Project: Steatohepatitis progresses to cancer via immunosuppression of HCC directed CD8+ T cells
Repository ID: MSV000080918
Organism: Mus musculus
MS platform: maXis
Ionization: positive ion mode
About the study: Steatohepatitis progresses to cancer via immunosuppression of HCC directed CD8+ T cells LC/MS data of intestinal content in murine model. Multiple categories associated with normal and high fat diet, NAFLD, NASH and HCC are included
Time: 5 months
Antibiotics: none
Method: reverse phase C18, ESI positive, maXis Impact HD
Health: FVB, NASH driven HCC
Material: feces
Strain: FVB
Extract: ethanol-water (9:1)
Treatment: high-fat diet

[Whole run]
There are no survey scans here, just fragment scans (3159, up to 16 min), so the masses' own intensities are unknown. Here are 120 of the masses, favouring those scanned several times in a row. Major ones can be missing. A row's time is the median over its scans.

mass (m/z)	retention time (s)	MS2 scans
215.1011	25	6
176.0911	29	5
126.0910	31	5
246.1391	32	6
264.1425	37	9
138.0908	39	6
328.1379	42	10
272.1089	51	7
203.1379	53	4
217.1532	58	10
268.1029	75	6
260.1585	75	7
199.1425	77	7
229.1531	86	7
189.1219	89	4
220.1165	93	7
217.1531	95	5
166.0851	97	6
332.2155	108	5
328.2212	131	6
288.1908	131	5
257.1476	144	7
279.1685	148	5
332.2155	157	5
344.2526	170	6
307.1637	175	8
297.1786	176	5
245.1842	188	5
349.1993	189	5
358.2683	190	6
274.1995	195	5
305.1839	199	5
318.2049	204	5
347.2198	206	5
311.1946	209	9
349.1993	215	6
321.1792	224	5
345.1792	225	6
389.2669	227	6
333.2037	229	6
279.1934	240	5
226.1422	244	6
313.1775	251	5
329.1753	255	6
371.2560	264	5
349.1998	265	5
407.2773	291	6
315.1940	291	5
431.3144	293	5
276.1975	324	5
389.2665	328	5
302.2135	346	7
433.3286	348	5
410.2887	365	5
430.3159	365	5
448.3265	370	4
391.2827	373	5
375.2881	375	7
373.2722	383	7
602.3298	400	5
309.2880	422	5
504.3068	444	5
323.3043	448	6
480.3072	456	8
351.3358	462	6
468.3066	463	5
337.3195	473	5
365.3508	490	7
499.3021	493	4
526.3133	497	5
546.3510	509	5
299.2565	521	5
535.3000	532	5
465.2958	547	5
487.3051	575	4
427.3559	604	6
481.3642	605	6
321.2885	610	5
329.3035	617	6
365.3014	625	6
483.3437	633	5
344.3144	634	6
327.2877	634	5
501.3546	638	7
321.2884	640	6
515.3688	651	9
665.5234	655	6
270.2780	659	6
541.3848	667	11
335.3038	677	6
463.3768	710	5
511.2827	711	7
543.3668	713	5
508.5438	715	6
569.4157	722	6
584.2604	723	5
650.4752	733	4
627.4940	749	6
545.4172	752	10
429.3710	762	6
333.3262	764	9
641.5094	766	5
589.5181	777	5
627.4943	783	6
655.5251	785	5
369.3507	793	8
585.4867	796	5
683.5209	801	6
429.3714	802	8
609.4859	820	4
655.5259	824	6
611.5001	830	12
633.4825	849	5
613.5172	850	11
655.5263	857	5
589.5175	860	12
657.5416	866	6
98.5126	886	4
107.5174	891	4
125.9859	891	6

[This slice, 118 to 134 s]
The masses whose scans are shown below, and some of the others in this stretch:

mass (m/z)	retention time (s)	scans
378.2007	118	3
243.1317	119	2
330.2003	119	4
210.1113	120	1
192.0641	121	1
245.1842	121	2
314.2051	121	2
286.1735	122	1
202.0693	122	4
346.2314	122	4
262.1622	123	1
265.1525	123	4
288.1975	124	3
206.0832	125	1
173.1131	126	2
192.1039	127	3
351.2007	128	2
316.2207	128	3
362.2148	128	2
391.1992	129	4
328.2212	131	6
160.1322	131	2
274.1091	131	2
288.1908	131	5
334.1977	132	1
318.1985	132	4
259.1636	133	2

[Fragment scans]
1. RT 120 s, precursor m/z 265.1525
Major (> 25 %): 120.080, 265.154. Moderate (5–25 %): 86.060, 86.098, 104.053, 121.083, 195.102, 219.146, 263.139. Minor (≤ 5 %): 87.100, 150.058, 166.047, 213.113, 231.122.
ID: Ion C14H21N2O3+, likely [M+H]+ of C14H20N2O3; structure open. A better scan would help confirm this.

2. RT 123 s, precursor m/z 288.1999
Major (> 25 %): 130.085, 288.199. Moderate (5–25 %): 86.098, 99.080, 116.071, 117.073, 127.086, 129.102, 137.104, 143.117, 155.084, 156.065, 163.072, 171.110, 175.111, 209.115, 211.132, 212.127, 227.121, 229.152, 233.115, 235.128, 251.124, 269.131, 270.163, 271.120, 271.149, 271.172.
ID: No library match. Formula: undetermined. Losses from the precursor: NH3 to 271.172. Low-mass fragments fit 116.071 C5H10NO2+.

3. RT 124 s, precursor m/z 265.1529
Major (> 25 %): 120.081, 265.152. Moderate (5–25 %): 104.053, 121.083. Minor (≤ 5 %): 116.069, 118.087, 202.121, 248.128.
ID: Assigned product ions: 120.081 C8H10N+, 118.087 C5H12NO2+. Likely Phenylalanylvaline, CC(C)C(NC(=O)C(N)Cc1ccccc1)C(=O)O or a close isomer (C14H20N2O3, [M+H]+).

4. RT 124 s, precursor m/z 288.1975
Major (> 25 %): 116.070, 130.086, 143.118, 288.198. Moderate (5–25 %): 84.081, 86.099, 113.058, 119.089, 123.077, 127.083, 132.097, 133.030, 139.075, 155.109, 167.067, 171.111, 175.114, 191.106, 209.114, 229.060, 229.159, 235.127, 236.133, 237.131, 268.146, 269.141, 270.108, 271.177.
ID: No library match. Formula: undetermined. Low-mass fragments fit 116.070 C5H10NO2+, 84.081 C5H10N+.

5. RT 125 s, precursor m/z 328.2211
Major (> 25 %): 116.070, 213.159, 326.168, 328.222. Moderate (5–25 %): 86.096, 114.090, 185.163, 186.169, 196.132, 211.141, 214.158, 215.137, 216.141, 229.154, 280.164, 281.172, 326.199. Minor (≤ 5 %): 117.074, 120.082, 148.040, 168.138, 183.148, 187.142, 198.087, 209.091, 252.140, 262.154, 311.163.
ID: Assigned ions: 280.164 C14H22N3O3+, 213.159 C11H21N2O2+, 196.132 C11H18NO2+, 185.163 C10H21N2O+, 116.070 C5H10NO2+, 86.096 C5H12N+. Ion C16H30N3O4+, likely [M+H]+ of C16H29N3O4; structure open.

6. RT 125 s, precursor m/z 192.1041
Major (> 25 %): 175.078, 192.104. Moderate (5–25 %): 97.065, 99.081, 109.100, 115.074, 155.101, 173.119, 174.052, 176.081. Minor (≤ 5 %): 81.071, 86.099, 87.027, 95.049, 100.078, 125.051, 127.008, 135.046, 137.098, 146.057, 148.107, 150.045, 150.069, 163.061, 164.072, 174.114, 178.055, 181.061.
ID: Fragment formulas: 175.078 C8H15O2S+, 99.081 C6H11O+. Ion formula probably C8H18NO2S+.

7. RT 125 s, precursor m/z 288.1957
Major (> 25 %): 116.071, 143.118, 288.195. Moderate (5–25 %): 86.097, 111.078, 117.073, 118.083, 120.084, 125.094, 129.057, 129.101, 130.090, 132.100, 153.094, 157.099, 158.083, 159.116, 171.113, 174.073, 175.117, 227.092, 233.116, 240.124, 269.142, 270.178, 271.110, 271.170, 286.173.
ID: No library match. Formula: undetermined. Losses from the precursor: NH3 to 271.170. Low-mass fragments fit 159.116 C12H15+, 116.071 C5H10NO2+.

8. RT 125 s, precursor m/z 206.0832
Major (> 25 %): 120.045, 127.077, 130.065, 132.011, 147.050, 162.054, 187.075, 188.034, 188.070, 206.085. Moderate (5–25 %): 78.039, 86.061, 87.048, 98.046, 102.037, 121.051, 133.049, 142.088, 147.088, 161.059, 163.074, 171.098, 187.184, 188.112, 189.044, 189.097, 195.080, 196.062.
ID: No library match. Formula: undetermined. Low-mass fragments fit 130.065 C9H8N+, 86.061 C4H8NO+.

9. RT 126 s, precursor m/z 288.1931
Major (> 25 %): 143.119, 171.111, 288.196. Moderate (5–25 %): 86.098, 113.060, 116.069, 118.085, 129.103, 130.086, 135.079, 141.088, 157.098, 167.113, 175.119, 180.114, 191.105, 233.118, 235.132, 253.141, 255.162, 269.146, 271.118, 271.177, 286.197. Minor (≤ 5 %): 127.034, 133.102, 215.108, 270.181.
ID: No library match. Formula: undetermined. Low-mass fragments fit 143.119 C7H15N2O+, 129.103 C6H13N2O+, 118.085 C5H12NO2+, 116.069 C5H10NO2+.

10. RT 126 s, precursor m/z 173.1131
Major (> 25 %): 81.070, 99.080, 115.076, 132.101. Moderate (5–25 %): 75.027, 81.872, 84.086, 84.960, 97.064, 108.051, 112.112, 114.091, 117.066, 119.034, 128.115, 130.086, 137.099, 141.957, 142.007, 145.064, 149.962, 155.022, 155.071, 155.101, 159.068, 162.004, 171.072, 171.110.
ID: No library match. Formula: undetermined.

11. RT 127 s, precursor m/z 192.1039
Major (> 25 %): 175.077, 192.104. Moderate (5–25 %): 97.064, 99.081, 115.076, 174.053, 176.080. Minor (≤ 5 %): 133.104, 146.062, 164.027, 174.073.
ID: Ion formula probably C8H18NO2S+. A better scan would help confirm this.

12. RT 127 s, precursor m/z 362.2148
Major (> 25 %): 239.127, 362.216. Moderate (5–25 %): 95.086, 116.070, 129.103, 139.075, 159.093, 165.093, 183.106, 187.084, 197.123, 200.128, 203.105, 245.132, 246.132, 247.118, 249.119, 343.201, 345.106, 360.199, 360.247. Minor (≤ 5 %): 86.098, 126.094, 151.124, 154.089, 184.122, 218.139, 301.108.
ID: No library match. Formula: undetermined. Low-mass fragments fit 151.124 C9H15N2+, 129.103 C6H13N2O+, 116.070 C5H10NO2+, 95.086 C7H11+.

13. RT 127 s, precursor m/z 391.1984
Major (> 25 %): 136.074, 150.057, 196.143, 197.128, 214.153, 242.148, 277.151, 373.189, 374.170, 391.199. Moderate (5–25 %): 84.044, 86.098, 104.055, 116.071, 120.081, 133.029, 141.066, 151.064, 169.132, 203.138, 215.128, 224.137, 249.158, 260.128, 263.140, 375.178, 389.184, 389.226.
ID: Fragment formulas: 373.189 C16H29N4O4S+, 196.143 C10H18N3O+, 150.057 C5H12NO2S+. Ion C16H31N4O5S+, likely [M+H]+ of C16H30N4O5S; structure open. Class: Polypeptides.

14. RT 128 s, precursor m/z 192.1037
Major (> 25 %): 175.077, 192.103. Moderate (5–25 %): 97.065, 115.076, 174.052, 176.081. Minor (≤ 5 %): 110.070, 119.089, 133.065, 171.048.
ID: Assigned product ions: 175.077 C8H15O2S+, 119.089 C6H15S+, 115.076 C6H11O2+, 97.065 C6H9O+. Composition C8H18NO2S+; not identified further.

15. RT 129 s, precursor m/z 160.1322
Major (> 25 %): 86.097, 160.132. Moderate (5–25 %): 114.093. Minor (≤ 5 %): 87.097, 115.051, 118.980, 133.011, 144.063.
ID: Composition C8H18NO2+; not identified further. A better scan would help confirm this.

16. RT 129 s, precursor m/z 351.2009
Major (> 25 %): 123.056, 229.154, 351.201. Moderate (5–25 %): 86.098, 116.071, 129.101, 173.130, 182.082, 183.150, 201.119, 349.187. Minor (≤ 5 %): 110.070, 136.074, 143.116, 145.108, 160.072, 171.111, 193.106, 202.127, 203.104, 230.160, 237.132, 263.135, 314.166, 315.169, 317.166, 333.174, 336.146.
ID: Ion formula probably C17H27N4O4+. A better scan would help confirm this.

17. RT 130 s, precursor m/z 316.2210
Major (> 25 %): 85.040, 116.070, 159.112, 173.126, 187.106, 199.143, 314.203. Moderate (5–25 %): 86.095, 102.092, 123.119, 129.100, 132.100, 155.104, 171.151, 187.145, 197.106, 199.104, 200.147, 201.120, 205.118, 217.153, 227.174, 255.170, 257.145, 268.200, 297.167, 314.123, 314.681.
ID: Ion C15H30N3O4+, likely [M+H]+ of C15H29N3O4; structure open. A better scan would help confirm this.

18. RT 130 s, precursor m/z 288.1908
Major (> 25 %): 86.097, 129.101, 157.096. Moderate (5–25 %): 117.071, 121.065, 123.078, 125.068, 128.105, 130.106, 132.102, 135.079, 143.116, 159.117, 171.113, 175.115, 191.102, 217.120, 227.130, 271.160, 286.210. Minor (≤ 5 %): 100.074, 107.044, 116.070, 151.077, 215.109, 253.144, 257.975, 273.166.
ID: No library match. Ranked ion formulas (unconfirmed): C13H26N3O4+ 0.28. Low-mass fragments fit 132.102 C6H14NO2+, 86.097 C5H12N+.

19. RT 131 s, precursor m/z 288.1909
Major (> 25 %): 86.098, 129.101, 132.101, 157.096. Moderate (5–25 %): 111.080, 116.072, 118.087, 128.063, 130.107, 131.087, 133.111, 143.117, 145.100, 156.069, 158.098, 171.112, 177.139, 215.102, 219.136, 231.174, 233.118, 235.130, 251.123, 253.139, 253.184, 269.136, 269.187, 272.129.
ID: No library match. Ranked ion formulas (unconfirmed): C13H26N3O4+ 0.80. If right, neutral C13H25N3O4, [M+H]+. Under C13H26N3O4+: fragments: 157.096 C7H13N2O2+, 129.101 C6H13N2O+.

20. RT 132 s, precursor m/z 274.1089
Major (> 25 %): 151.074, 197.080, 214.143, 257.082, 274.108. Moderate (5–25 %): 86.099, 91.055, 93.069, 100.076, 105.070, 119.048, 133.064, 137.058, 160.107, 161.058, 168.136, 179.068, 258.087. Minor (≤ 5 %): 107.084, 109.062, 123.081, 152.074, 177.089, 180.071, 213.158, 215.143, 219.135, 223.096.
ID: Peaks explained: 257.082 C12H17O4S+, 214.143 C11H20NO3+, 197.080 C10H13O4+, 151.074 C9H11O2+. Ion formula probably C12H20NO4S+.

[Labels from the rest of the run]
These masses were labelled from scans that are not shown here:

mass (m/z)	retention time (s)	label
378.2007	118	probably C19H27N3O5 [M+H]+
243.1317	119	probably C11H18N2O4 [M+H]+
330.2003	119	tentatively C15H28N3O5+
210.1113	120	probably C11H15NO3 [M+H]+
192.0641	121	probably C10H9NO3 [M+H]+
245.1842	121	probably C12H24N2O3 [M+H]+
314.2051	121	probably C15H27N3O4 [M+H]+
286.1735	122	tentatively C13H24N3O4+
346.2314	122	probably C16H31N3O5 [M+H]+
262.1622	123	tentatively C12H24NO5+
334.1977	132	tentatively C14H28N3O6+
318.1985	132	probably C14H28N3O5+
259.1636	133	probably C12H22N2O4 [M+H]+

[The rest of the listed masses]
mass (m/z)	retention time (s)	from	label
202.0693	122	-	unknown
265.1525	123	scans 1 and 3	likely Phenylalanylvaline or an isomer, C14H20N2O3 [M+H]+
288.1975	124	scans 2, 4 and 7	unknown
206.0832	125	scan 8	unknown
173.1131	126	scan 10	unknown
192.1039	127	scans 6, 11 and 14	tentatively C8H18NO2S+
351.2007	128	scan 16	tentatively C17H27N4O4+
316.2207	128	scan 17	probably C15H29N3O4 [M+H]+
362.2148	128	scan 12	unknown
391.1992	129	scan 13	probably C16H30N4O5S [M+H]+
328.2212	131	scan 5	probably C16H29N3O4 [M+H]+
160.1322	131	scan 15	probably C8H18NO2+
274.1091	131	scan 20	tentatively C12H20NO4S+
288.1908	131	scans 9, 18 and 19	unknown